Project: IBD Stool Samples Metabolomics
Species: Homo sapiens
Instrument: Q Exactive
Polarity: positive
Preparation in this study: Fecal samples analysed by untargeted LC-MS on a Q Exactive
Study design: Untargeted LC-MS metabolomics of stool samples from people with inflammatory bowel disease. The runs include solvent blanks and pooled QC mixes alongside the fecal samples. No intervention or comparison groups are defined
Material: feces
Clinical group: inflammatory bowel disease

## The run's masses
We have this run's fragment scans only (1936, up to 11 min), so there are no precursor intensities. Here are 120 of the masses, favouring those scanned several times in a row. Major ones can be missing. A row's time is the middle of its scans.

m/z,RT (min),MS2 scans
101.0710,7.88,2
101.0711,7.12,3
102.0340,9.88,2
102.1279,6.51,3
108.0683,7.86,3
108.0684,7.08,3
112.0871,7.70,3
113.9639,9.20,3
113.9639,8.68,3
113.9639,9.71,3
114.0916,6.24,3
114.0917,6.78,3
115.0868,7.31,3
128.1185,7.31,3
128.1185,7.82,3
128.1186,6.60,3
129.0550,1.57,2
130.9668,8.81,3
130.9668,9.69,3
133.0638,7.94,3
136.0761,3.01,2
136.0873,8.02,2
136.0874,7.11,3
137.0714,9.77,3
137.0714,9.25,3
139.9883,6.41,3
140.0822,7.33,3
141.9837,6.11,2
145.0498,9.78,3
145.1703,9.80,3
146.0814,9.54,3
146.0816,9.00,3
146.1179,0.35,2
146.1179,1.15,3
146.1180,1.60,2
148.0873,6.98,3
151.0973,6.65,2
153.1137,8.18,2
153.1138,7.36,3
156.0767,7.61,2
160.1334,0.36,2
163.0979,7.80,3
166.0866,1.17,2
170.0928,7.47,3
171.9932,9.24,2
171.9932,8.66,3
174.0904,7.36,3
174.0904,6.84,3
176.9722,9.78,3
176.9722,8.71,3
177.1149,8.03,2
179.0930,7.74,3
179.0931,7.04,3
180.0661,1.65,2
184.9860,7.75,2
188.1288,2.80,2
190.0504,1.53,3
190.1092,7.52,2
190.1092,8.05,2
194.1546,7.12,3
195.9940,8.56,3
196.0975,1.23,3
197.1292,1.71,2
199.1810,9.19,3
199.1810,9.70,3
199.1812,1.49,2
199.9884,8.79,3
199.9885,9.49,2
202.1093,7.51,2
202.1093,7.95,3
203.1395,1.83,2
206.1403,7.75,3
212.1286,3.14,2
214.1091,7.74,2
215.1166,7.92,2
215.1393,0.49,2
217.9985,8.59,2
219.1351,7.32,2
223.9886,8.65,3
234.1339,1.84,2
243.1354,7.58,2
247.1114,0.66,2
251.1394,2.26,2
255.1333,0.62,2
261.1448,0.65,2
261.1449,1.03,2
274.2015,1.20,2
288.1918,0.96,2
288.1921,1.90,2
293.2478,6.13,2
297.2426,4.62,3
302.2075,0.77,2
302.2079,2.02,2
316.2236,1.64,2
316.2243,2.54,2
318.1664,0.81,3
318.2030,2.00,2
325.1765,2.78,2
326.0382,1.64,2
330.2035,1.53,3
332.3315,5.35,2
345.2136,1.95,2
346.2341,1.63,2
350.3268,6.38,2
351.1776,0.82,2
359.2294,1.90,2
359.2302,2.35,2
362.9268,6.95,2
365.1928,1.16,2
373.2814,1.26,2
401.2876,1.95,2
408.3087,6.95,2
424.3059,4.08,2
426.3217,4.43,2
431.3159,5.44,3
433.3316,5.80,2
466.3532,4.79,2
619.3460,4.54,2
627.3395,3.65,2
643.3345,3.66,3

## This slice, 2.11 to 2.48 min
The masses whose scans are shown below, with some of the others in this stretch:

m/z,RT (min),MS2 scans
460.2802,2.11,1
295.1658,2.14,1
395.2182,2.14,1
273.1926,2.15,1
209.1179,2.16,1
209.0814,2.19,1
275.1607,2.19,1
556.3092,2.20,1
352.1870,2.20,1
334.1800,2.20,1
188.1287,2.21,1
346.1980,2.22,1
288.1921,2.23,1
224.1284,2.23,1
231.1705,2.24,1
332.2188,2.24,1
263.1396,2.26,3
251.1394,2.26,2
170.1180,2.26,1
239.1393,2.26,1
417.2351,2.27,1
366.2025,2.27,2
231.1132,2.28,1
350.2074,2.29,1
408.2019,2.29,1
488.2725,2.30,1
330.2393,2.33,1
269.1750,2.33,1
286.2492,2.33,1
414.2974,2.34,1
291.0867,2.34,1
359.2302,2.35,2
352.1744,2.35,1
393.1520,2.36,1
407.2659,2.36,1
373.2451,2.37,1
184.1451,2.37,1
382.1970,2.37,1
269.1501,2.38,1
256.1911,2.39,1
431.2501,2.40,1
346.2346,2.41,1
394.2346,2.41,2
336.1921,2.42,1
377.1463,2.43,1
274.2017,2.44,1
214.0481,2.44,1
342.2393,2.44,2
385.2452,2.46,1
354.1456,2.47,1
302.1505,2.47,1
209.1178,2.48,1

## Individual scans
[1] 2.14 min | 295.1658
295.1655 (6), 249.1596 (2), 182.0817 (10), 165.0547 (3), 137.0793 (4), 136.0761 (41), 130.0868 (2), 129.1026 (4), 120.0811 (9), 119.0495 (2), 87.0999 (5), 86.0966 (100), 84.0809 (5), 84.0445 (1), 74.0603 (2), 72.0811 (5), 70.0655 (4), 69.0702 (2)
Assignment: H-Leu-Tyr-OH, CC(C)CC(N)C(=O)NC(Cc1ccc(O)cc1)C(=O)O or a close isomer (C15H22N2O4, [M+H]+). Class: Carboxylic acids and derivatives.
Peak assignments:
  295.1655 = C15H23N2O4+ (precursor)
  182.0817 = C9H12NO3+ (loss of C6H11NO)
  136.0761 = C8H10NO+ (loss of C7H13NO3)
  120.0811 = C8H10N+ (loss of C7H13NO4)
  86.0966 = C5H12N+
  84.0809 = C5H10N+
  72.0811 = C4H10N+
  70.0655 = C4H8N+
Structure candidates for C15H22N2O4 [M+H]+, most likely first:
  H-Leu-Tyr-OH, CC(C)CC(N)C(=O)NC(Cc1ccc(O)cc1)C(=O)O 31%
  Ile-Tyr, CCC(C)C(N)C(=O)NC(Cc1ccc(O)cc1)C(=O)O 7%
  something else 62%

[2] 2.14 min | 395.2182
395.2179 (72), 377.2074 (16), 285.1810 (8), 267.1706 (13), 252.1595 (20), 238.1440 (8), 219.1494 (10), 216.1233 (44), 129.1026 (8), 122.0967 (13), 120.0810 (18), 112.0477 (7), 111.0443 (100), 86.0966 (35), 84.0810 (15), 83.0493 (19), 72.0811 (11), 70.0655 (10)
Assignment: Likely formula C20H30N2O6 ([M+H]+, ion C20H31N2O6+).
Peak assignments:
  395.2179 = C20H31N2O6+ (precursor)
  377.2074 = C20H29N2O5+ (loss of H2O)
  285.1810 = C14H25N2O4+ (loss of C6H6O2)
  267.1706 = C14H23N2O3+ (loss of C6H8O3)
  252.1595 = C14H22NO3+ (loss of C6H9NO3)
  238.1440 = C13H20NO3+ (loss of C7H11NO3)
  219.1494 = C13H19N2O+ (loss of C7H12O5)
  216.1233 = C10H18NO4+ (loss of C10H13NO2)
  129.1026 = C6H13N2O+
  122.0967 = C8H12N+
  120.0810 = C8H10N+
  111.0443 = C6H7O2+
  86.0966 = C5H12N+
  84.0810 = C5H10N+
  83.0493 = C5H7O+
  72.0811 = C4H10N+
  70.0655 = C4H8N+

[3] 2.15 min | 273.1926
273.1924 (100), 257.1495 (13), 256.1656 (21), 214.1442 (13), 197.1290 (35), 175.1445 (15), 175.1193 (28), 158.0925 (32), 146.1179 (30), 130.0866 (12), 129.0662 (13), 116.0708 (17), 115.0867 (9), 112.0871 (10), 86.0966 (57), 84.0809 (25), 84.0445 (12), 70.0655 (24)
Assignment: Likely formula C12H24N4O3 ([M+H]+, ion C12H25N4O3+).
Peak assignments:
  273.1924 = C12H25N4O3+ (precursor)
  256.1656 = C12H22N3O3+ (loss of NH3)
  214.1442 = C11H20NO3+ (loss of CH5N3)
  197.1290 = C10H17N2O2+ (loss of C2H8N2O)
  175.1445 = C8H19N2O2+ (loss of C4H6N2O)
  175.1193 = C6H15N4O2+ (loss of C6H10O)
  158.0925 = C6H12N3O2+ (loss of C6H13NO)
  146.1179 = C7H16NO2+ (loss of C5H9N3O)
  130.0866 = C6H12NO2+ (loss of C6H13N3O)
  129.0662 = C5H9N2O2+ (loss of C7H16N2O)
  116.0708 = C5H10NO2+ (loss of C7H15N3O)
  115.0867 = C5H11N2O+ (loss of C7H14N2O2)
  112.0871 = C5H10N3+ (loss of C7H15NO3)
  86.0966 = C5H12N+ (loss of C7H13N3O3)
  84.0809 = C5H10N+ (loss of C7H15N3O3)
  84.0445 = C4H6NO+ (loss of C8H19N3O2)
  70.0655 = C4H8N+
Structure candidates for C12H24N4O3 [M+H]+, most likely first:
  Arg-C6:0, CCCCCC(=O)NC(CCCNC(=N)N)C(=O)O (in silico) 15%
  something else 85%

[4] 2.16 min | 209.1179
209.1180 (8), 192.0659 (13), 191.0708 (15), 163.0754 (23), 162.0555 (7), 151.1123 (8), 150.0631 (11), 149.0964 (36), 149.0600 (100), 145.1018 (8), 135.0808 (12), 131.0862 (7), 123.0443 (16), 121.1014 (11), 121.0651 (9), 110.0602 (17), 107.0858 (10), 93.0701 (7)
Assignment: Likely formula C12H16O3 ([M+H]+, ion C12H17O3+).
Peak assignments:
  209.1180 = C12H17O3+ (precursor)
  163.0754 = C10H11O2+ (loss of C2H6O)
  151.1123 = C10H15O+ (loss of C2H2O2)
  149.0964 = C10H13O+ (loss of C2H4O2)
  149.0600 = C9H9O2+ (loss of C3H8O)
  145.1018 = C11H13+ (loss of CH2O2 + H2O)
  135.0808 = C9H11O+ (loss of C3H6O2)
  131.0862 = C10H11+ (loss of C2H6O3)
  123.0443 = C7H7O2+ (loss of C5H10O)
  121.1014 = C9H13+ (loss of C3H4O3)
  121.0651 = C8H9O+ (loss of C4H8O2)
  107.0858 = C8H11+ (loss of C4H6O3)
  93.0701 = C7H9+ (loss of C5H8O3)

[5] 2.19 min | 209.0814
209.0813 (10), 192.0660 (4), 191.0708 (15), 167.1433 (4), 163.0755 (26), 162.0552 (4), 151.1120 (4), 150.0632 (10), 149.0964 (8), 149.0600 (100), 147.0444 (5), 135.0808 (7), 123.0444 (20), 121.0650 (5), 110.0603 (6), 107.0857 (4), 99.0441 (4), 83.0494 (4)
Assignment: Composition C11H13O4+; not identified further.
Peak assignments:
  209.0813 = C11H13O4+ (precursor)
  191.0708 = C11H11O3+ (loss of H2O)
  163.0755 = C10H11O2+ (loss of CH2O2)
  149.0600 = C9H9O2+ (loss of C2H4O2)
  147.0444 = C9H7O2+ (loss of C2H6O2)
  135.0808 = C9H11O+ (loss of C2H2O3)
  123.0444 = C7H7O2+ (loss of C4H6O2)
  121.0650 = C8H9O+ (loss of C3H4O3)
  99.0441 = C5H7O2+ (loss of C6H6O2)

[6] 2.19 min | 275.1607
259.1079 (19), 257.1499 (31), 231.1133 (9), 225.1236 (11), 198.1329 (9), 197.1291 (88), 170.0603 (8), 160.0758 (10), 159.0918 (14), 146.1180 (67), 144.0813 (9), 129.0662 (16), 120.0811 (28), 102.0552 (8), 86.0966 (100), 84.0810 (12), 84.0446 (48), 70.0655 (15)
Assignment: Likely formula C12H22N2O5 ([M+H]+, ion C12H23N2O5+). Class: Carboxylic acids and derivatives.
Peak assignments:
  257.1499 = C12H21N2O4+ (loss of H2O)
  225.1236 = C11H17N2O3+
  197.1291 = C10H17N2O2+ (loss of C2H6O3)
  160.0758 = C10H10NO+
  159.0918 = C10H11N2+
  146.1180 = C7H16NO2+ (loss of C5H7NO3)
  144.0813 = C10H10N+
  129.0662 = C5H9N2O2+ (loss of C7H14O3)
  120.0811 = C8H10N+
  102.0552 = C4H8NO2+ (loss of C8H15NO3)
  86.0966 = C5H12N+ (loss of C7H11NO5)
  84.0810 = C5H10N+ (loss of C7H13NO5)
  84.0446 = C4H6NO+ (loss of C8H17NO4)
  70.0655 = C4H8N+
Structure candidates for C12H22N2O5 [M+H]+, most likely first:
  COC(=O)C(CC(C)C)NC(=O)C(N)CCC(=O)O (in silico) 18%
  something else 82%

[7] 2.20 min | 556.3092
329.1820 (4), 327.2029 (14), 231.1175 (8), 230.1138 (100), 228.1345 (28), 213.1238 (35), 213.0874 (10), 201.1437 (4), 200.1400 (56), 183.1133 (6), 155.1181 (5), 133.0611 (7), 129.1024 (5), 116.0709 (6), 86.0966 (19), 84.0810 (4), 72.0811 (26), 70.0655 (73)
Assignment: Likely formula C24H41N7O8 ([M+H]+, ion C24H42N7O8+).
Peak assignments:
  329.1820 = C14H25N4O5+
  230.1138 = C9H16N3O4+
  228.1345 = C10H18N3O3+
  213.1238 = C10H17N2O3+
  213.0874 = C9H13N2O4+
  200.1400 = C9H18N3O2+
  183.1133 = C9H15N2O2+
  155.1181 = C8H15N2O+
  133.0611 = C4H9N2O3+
  129.1024 = C6H13N2O+
  116.0709 = C5H10NO2+
  86.0966 = C5H12N+
  84.0810 = C5H10N+
  72.0811 = C4H10N+
  70.0655 = C4H8N+

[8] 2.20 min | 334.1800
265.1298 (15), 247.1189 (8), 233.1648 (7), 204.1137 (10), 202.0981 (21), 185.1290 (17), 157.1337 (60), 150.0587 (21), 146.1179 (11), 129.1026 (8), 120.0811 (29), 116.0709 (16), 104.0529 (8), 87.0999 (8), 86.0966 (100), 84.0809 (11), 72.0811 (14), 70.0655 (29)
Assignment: Likely formula C14H27N3O4S ([M+H]+, ion C14H28N3O4S+).
Peak assignments:
  233.1648 = C14H21N2O+
  204.1137 = C11H14N3O+
  202.0981 = C11H12N3O+
  185.1290 = C9H17N2O2+ (loss of C5H11NO2S)
  157.1337 = C8H17N2O+ (loss of C6H11NO3S)
  150.0587 = C5H12NO2S+ (loss of C9H16N2O2)
  146.1179 = C7H16NO2+ (loss of C7H12N2O2S)
  129.1026 = C6H13N2O+
  120.0811 = C8H10N+
  116.0709 = C5H10NO2+
  104.0529 = C4H10NS+
  86.0966 = C5H12N+
  84.0809 = C5H10N+
  72.0811 = C4H10N+
  70.0655 = C4H8N+

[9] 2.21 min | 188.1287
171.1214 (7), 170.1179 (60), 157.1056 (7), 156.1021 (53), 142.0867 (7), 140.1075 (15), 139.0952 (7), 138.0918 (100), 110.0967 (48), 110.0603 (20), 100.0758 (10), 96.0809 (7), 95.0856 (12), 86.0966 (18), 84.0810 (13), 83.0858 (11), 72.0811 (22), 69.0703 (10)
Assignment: Likely formula C9H17NO3 ([M+H]+, ion C9H18NO3+).
Peak assignments:
  170.1179 = C9H16NO2+ (loss of H2O)
  156.1021 = C8H14NO2+ (loss of CH4O)
  142.0867 = C7H12NO2+ (loss of C2H6O)
  140.1075 = C8H14NO+ (loss of CH4O2)
  138.0918 = C8H12NO+
  110.0967 = C7H12N+ (loss of C2H6O3)
  110.0603 = C6H8NO+
  100.0758 = C5H10NO+ (loss of C4H8O2)
  96.0809 = C6H10N+ (loss of C3H8O3)
  95.0856 = C7H11+ (loss of C2H7NO3)
  86.0966 = C5H12N+ (loss of C4H6O3)
  84.0810 = C5H10N+ (loss of C4H8O3)
  83.0858 = C6H11+ (loss of C3H7NO3)
  72.0811 = C4H10N+ (loss of C5H8O3)
  69.0703 = C5H9+ (loss of C4H9NO3)

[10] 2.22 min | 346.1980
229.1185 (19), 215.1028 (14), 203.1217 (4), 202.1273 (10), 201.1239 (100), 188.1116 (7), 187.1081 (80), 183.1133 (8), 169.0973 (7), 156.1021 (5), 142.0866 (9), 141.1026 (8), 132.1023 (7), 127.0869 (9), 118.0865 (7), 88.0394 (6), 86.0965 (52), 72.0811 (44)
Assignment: Likely formula C15H27N3O6 ([M+H]+, ion C15H28N3O6+). Class: Polypeptides.
Peak assignments:
  229.1185 = C10H17N2O4+ (loss of C5H11NO2)
  215.1028 = C9H15N2O4+ (loss of C6H13NO2)
  201.1239 = C9H17N2O3+ (loss of C6H11NO3)
  187.1081 = C8H15N2O3+ (loss of C7H13NO3)
  183.1133 = C9H15N2O2+ (loss of C6H13NO4)
  169.0973 = C8H13N2O2+ (loss of C7H15NO4)
  156.1021 = C8H14NO2+ (loss of C7H14N2O4)
  142.0866 = C7H12NO2+
  141.1026 = C7H13N2O+
  132.1023 = C6H14NO2+
  127.0869 = C6H11N2O+
  118.0865 = C5H12NO2+
  88.0394 = C3H6NO2+
  86.0965 = C5H12N+
  72.0811 = C4H10N+
Structure candidates for C15H27N3O6 [M+H]+, most likely first:
  Val-Asp-Ile, CCC(C)C(NC(=O)C(CC(=O)O)NC(=O)C(N)C(C)C)C(=O)O 9%
  Val-Asp-Leu, CC(C)CC(NC(=O)C(CC(=O)O)NC(=O)C(N)C(C)C)C(=O)O 7%
  something else 84%

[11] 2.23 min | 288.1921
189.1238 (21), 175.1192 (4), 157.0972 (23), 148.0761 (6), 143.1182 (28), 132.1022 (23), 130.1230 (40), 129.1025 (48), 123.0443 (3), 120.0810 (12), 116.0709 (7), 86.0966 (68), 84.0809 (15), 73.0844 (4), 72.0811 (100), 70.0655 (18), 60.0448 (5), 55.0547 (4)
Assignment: Likely formula C13H25N3O4 ([M+H]+, ion C13H26N3O4+). Class: Polypeptides.
Peak assignments:
  189.1238 = C8H17N2O3+ (loss of C5H9NO)
  157.0972 = C7H13N2O2+ (loss of C6H13NO2)
  148.0761 = C9H10NO+
  143.1182 = C7H15N2O+ (loss of C6H11NO3)
  132.1022 = C6H14NO2+ (loss of C7H12N2O2)
  130.1230 = C7H16NO+ (loss of C6H10N2O3)
  129.1025 = C6H13N2O+ (loss of C7H13NO3)
  120.0810 = C8H10N+
  116.0709 = C5H10NO2+ (loss of C8H16N2O2)
  86.0966 = C5H12N+
  84.0809 = C5H10N+
  72.0811 = C4H10N+
  70.0655 = C4H8N+
  60.0448 = C2H6NO+
Structure candidates for C13H25N3O4 [M+H]+, most likely first:
  Val-Gly-Ile, CCC(C)C(NC(=O)CNC(=O)C(N)C(C)C)C(=O)O 36%
  Val-Gly-Leu, CC(C)CC(NC(=O)CNC(=O)C(N)C(C)C)C(=O)O 9%
  something else 55%

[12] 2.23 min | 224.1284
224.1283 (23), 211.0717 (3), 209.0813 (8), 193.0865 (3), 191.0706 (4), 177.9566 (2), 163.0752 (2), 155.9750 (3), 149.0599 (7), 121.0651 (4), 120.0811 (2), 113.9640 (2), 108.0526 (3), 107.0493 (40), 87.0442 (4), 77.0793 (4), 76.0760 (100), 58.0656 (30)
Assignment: Composition C12H18NO3+; not identified further. Class: Phenols.
Peak assignments:
  224.1283 = C12H18NO3+ (precursor)
  149.0599 = C9H9O2+ (loss of C3H9NO)
  107.0493 = C7H7O+ (loss of C5H11NO2)
  76.0760 = C3H10NO+ (loss of C9H8O2)
  58.0656 = C3H8N+ (loss of C9H10O3)

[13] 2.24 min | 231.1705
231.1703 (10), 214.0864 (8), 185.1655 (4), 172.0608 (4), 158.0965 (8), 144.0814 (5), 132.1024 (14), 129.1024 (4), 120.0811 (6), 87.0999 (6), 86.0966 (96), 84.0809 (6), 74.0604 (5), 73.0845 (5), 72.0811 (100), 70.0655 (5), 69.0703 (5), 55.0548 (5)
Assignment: Likely formula C11H22N2O3 ([M+H]+, ion C11H23N2O3+). Class: Carboxylic acids and derivatives.
Peak assignments:
  231.1703 = C11H23N2O3+ (precursor)
  132.1024 = C6H14NO2+ (loss of C5H9NO)
  120.0811 = C8H10N+
  86.0966 = C5H12N+ (loss of C6H11NO3)
  84.0809 = C5H10N+ (loss of C6H13NO3)
  74.0604 = C3H8NO+ (loss of C8H15NO2)
  72.0811 = C4H10N+ (loss of C7H13NO3)
  70.0655 = C4H8N+ (loss of C7H15NO3)
  69.0703 = C5H9+ (loss of C6H14N2O3)
  55.0548 = C4H7+ (loss of C7H16N2O3)
Structure candidates for C11H22N2O3 [M+H]+, most likely first:
  Valylleucine, CC(C)CC(NC(=O)C(N)C(C)C)C(=O)O 8%
  ValylIsoleucine, CCC(C)C(NC(=O)C(N)C(C)C)C(=O)O 5%
  something else 87%

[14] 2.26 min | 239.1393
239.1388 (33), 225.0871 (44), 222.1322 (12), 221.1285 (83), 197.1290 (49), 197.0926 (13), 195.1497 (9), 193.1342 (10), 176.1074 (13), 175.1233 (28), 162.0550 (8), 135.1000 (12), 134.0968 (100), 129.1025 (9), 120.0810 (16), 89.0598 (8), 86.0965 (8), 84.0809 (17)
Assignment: Composition C12H19N2O3+; not identified further. Class: Carboxylic acids and derivatives.
Peak assignments:
  239.1388 = C12H19N2O3+ (precursor)
  221.1285 = C12H17N2O2+ (loss of H2O)
  197.1290 = C10H17N2O2+ (loss of C2H2O)
  197.0926 = C9H13N2O3+ (loss of C3H6)
  195.1497 = C11H19N2O+ (loss of CO2)
  193.1342 = C11H17N2O+ (loss of CH2O2)
  176.1074 = C11H14NO+ (loss of CH5NO2)
  175.1233 = C11H15N2+ (loss of CH2O2 + H2O)
  162.0550 = C9H8NO2+
  134.0968 = C9H12N+ (loss of C3H7NO3)
  129.1025 = C6H13N2O+ (loss of C6H6O2)
  120.0810 = C8H10N+ (loss of C4H9NO3)
  86.0965 = C5H12N+ (loss of C7H7NO3)
  84.0809 = C5H10N+ (loss of C7H9NO3)

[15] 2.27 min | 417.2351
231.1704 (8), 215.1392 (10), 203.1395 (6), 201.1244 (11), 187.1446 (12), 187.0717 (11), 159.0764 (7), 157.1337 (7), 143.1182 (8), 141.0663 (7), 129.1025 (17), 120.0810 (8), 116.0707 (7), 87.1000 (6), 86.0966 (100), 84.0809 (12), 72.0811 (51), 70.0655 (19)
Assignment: Likely formula C18H32N4O7 ([M+H]+, ion C18H33N4O7+). Class: Polypeptides.
Peak assignments:
  231.1704 = C11H23N2O3+ (loss of C7H10N2O4)
  215.1392 = C10H19N2O3+
  203.1395 = C9H19N2O3+
  201.1244 = C9H17N2O3+
  187.1446 = C9H19N2O2+
  187.0717 = C7H11N2O4+
  159.0764 = C6H11N2O3+
  157.1337 = C8H17N2O+
  143.1182 = C7H15N2O+
  141.0663 = C6H9N2O2+
  129.1025 = C6H13N2O+
  120.0810 = C8H10N+
  116.0707 = C5H10NO2+
  86.0966 = C5H12N+
  84.0809 = C5H10N+
  72.0811 = C4H10N+
  70.0655 = C4H8N+

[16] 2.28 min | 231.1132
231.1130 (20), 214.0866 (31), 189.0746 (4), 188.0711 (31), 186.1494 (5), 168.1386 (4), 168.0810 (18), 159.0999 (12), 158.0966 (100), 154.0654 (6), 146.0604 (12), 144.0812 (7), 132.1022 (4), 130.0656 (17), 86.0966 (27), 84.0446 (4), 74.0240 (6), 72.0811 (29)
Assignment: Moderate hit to Tetrahydroharman-3-carboxylic acid, c12ccccc1[nH]c1c2CC(C(=O)O)NC1C; C13H14N2O2 as [M+H]+. The formula is firmer than the structure. (Alkaloids and derivatives > Harmala alkaloids).
Peak assignments:
  231.1130 = C13H15N2O2+ (precursor)
  214.0866 = C13H12NO2+ (loss of NH3)
  188.0711 = C11H10NO2+ (loss of C2H5N)
  168.0810 = C12H10N+ (loss of CH5NO2)
  158.0966 = C11H12N+ (loss of C2H3NO2)
  154.0654 = C11H8N+ (loss of C2H7NO2)
  146.0604 = C9H8NO+ (loss of C4H7NO)
  144.0812 = C10H10N+ (loss of C3H5NO2)
  130.0656 = C9H8N+ (loss of C4H7NO2)
  74.0240 = C2H4NO2+ (loss of C11H11N)

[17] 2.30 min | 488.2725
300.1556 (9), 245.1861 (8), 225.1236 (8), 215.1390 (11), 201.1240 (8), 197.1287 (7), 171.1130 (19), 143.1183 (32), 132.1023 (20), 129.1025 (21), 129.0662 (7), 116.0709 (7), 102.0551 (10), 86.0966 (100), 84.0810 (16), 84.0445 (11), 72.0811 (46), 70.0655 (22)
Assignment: Likely formula C21H37N5O8 ([M+H]+, ion C21H38N5O8+).
Peak assignments:
  300.1556 = C13H22N3O5+ (loss of C8H16N2O3)
  245.1861 = C12H25N2O3+
  225.1236 = C11H17N2O3+
  215.1390 = C10H19N2O3+
  201.1240 = C9H17N2O3+
  197.1287 = C10H17N2O2+
  171.1130 = C8H15N2O2+
  143.1183 = C7H15N2O+
  132.1023 = C6H14NO2+
  129.1025 = C6H13N2O+
  129.0662 = C5H9N2O2+
  116.0709 = C5H10NO2+
  102.0551 = C4H8NO2+
  86.0966 = C5H12N+
  84.0810 = C5H10N+
  84.0445 = C4H6NO+
  72.0811 = C4H10N+
  70.0655 = C4H8N+

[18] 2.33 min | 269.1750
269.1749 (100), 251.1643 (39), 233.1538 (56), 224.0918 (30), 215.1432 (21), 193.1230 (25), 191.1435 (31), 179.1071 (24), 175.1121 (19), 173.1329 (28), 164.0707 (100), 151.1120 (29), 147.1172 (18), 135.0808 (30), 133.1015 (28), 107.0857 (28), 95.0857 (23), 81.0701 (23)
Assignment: Precursor loses H2O to 251.1643, 2 H2O to 233.1538, 3 H2O to 215.1432. Small ions: 151.1120 C10H15O+, 147.1172 C11H15+, 135.0808 C9H11O+, 133.1015 C10H13+, 107.0857 C8H11+, 95.0857 C7H11+, 81.0701 C6H9+.

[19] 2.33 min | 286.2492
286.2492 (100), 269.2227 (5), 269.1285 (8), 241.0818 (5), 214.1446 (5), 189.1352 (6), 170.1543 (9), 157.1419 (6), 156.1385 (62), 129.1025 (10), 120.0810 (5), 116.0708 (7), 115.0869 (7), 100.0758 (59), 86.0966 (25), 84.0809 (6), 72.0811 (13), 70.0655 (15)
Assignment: Likely formula C15H31N3O2 ([M+H]+, ion C15H32N3O2+).
Peak assignments:
  286.2492 = C15H32N3O2+ (precursor)
  269.2227 = C15H29N2O2+ (loss of NH3)
  170.1543 = C10H20NO+ (loss of C5H12N2O)
  156.1385 = C9H18NO+ (loss of C6H14N2O)
  129.1025 = C6H13N2O+ (loss of C9H19NO)
  120.0810 = C8H10N+
  116.0708 = C5H10NO2+ (loss of C10H22N2)
  115.0869 = C5H11N2O+ (loss of C10H21NO)
  100.0758 = C5H10NO+ (loss of C10H22N2O)
  86.0966 = C5H12N+
  84.0809 = C5H10N+
  72.0811 = C4H10N+
  70.0655 = C4H8N+

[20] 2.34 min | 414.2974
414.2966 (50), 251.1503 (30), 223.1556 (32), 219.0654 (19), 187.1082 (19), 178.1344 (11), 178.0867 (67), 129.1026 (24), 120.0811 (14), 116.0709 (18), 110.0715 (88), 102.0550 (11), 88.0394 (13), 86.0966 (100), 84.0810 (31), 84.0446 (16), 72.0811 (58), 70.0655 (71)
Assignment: Small ions: 129.1026 C6H13N2O+, 120.0811 C8H10N+, 116.0709 C5H10NO2+, 110.0715 C5H8N3+, 102.0550 C4H8NO2+, 88.0394 C3H6NO2+, 86.0966 C5H12N+, 84.0810 C5H10N+, 84.0446 C4H6NO+, 72.0811 C4H10N+, 70.0655 C4H8N+. Often a marker: 110.0715 (histidine immonium), 86.0966 (leucine or isoleucine immonium), 84.0810 (lysine or pipecolate immonium); isomers are possible. Formula candidates: C21H40N3O5+, score 0.23.

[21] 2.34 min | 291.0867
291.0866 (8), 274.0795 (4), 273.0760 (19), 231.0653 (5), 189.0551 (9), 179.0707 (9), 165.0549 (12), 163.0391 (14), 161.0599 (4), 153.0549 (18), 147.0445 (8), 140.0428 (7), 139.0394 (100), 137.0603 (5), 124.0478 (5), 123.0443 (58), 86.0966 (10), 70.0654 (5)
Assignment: Precursor loses H2O to 273.0760. Small ions: 153.0549 C8H9O3+, 139.0394 C7H7O3+, 137.0603 C8H9O2+, 123.0443 C7H7O2+, 86.0966 C5H12N+.

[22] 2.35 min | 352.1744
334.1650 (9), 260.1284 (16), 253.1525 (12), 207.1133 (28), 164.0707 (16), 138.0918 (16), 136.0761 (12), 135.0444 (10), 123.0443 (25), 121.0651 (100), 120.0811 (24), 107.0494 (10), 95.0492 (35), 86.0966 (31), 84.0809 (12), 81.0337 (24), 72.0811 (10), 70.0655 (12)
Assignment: Tentative composition C18H26NO6+.
Peak assignments:
  334.1650 = C18H24NO5+ (loss of H2O)
  260.1284 = C15H18NO3+ (loss of C3H8O3)
  164.0707 = C9H10NO2+ (loss of C9H16O4)
  138.0918 = C8H12NO+
  136.0761 = C8H10NO+
  135.0444 = C8H7O2+
  123.0443 = C7H7O2+
  121.0651 = C8H9O+
  120.0811 = C8H10N+
  107.0494 = C7H7O+
  95.0492 = C6H7O+
  86.0966 = C5H12N+
  84.0809 = C5H10N+
  81.0337 = C5H5O+
  72.0811 = C4H10N+
  70.0655 = C4H8N+

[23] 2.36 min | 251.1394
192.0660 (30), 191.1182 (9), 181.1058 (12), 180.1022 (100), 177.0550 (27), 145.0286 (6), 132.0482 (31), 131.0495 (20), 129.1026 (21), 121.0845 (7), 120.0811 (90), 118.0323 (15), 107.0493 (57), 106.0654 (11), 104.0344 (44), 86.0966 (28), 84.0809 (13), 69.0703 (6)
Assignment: Likely formula C13H18N2O3 ([M+H]+, ion C13H19N2O3+). Class: Carboxylic acids and derivatives.
Peak assignments:
  192.0660 = C10H10NO3+ (loss of C3H9N)
  191.1182 = C11H15N2O+ (loss of C2H4O2)
  180.1022 = C10H14NO2+ (loss of C3H5NO)
  177.0550 = C10H9O3+ (loss of C3H10N2)
  131.0495 = C9H7O+ (loss of C4H12N2O2)
  129.1026 = C6H13N2O+ (loss of C7H6O2)
  120.0811 = C8H10N+ (loss of C5H9NO3)
  107.0493 = C7H7O+ (loss of C6H12N2O2)
  106.0654 = C7H8N+ (loss of C6H11NO3)
  104.0344 = C3H6NO3+ (loss of C10H13N)
  86.0966 = C5H12N+ (loss of C8H7NO3)
  84.0809 = C5H10N+ (loss of C8H9NO3)
  69.0703 = C5H9+ (loss of C8H10N2O3)
Structure candidates for C13H18N2O3 [M+H]+, most likely first:
  COC(=O)C(Cc1ccccc1)NC(=O)C(C)N 18%
  something else 82%

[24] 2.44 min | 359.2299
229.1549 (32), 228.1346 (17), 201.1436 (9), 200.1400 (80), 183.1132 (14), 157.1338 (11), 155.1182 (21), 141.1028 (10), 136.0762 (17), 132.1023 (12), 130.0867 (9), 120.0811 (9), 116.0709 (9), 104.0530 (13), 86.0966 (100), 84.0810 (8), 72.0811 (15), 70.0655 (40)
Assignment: [M+H]+ of C16H30N4O5; a weak lead is Asn-Leu-Ile, CCC(C)C(NC(=O)C(CC(C)C)NC(=O)C(N)CC(N)=O)C(=O)O or something close to it. Class: Polypeptides.
Peak assignments:
  229.1549 = C11H21N2O3+ (loss of C5H10N2O2)
  228.1346 = C10H18N3O3+ (loss of C6H13NO2)
  200.1400 = C9H18N3O2+ (loss of C7H13NO3)
  183.1132 = C9H15N2O2+ (loss of C7H16N2O3)
  157.1338 = C8H17N2O+
  155.1182 = C8H15N2O+
  141.1028 = C7H13N2O+
  136.0762 = C8H10NO+
  132.1023 = C6H14NO2+
  130.0867 = C6H12NO2+
  120.0811 = C8H10N+
  116.0709 = C5H10NO2+
  86.0966 = C5H12N+
  84.0810 = C5H10N+
  72.0811 = C4H10N+
  70.0655 = C4H8N+

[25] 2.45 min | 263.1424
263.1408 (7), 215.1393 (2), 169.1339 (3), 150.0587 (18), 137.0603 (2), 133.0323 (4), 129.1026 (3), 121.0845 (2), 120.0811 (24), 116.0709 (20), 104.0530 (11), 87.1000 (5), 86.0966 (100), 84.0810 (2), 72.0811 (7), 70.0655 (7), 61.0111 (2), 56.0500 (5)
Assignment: Likely formula C11H22N2O3S ([M+H]+, ion C11H23N2O3S+). Class: Carboxylic acids and derivatives.
Peak assignments:
  263.1408 = C11H23N2O3S+ (precursor)
  150.0587 = C5H12NO2S+ (loss of C6H11NO)
  120.0811 = C8H10N+
  116.0709 = C5H10NO2+ (loss of C6H13NOS)
  104.0530 = C4H10NS+ (loss of C7H13NO3)
  86.0966 = C5H12N+ (loss of C6H11NO3S)
  72.0811 = C4H10N+ (loss of C7H13NO3S)
  70.0655 = C4H8N+ (loss of C7H15NO3S)
  56.0500 = C3H6N+
Structure candidates for C11H22N2O3S [M+H]+, most likely first:
  Leu-met, CSCCC(NC(=O)C(N)CC(C)C)C(=O)O 17%
  H-Ile-Met-OH, CCC(C)C(N)C(=O)NC(CCSC)C(=O)O 7%
  something else 76%

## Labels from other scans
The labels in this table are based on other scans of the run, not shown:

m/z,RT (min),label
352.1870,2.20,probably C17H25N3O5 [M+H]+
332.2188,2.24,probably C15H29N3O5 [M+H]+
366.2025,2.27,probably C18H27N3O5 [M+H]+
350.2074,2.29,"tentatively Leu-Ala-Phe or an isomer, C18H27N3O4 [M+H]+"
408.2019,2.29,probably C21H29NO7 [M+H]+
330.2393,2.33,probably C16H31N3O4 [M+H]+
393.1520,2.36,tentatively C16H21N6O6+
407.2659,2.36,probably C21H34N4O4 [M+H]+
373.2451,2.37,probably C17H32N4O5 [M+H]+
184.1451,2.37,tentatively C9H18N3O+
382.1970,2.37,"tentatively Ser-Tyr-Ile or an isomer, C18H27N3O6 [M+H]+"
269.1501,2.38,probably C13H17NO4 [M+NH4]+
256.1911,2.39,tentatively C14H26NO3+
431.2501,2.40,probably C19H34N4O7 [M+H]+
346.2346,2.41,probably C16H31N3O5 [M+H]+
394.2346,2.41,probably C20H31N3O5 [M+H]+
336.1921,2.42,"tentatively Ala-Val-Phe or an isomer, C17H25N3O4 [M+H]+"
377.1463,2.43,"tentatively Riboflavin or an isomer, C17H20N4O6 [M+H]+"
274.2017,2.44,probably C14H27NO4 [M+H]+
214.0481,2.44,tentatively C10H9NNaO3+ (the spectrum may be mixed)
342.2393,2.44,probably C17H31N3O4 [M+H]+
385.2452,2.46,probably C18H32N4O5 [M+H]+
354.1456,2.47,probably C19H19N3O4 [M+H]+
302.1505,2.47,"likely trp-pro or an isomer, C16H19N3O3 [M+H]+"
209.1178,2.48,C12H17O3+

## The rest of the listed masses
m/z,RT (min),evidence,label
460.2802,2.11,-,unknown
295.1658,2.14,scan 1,"H-Leu-Tyr-OH or an isomer, C15H22N2O4 [M+H]+"
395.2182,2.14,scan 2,probably C20H30N2O6 [M+H]+
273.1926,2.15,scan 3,probably C12H24N4O3 [M+H]+
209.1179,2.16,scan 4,probably C12H16O3 [M+H]+
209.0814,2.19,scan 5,C11H13O4+
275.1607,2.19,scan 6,probably C12H22N2O5 [M+H]+
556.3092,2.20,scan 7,probably C24H41N7O8 [M+H]+
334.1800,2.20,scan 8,probably C14H27N3O4S [M+H]+
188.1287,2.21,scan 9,probably C9H17NO3 [M+H]+
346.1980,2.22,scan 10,probably C15H27N3O6 [M+H]+
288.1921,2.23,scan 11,probably C13H25N3O4 [M+H]+
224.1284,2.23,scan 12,C12H18NO3+
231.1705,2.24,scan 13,probably C11H22N2O3 [M+H]+
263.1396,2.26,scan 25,probably C11H22N2O3S [M+H]+
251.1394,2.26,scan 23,probably C13H18N2O3 [M+H]+
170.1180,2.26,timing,probably [M+H-H2O]+ of the molecule that gives 188.1287 (C9H17NO3)
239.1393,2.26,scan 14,C12H19N2O3+
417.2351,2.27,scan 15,probably C18H32N4O7 [M+H]+
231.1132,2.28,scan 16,"tentatively Tetrahydroharman-3-carboxylic acid or an isomer, C13H14N2O2 [M+H]+"
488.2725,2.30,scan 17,probably C21H37N5O8 [M+H]+
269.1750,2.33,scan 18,unknown
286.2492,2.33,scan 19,probably C15H31N3O2 [M+H]+
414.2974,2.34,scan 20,unknown
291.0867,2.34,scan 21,unknown
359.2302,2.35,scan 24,"tentatively Asn-Leu-Ile or an isomer, C16H30N4O5 [M+H]+"
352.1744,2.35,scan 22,tentatively C18H26NO6+

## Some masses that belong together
- At 2.21 min, 2 masses probably come from one molecule, C9H17NO3: 188.1287 [M+H]+ and 170.1180 [M+H-H2O]+.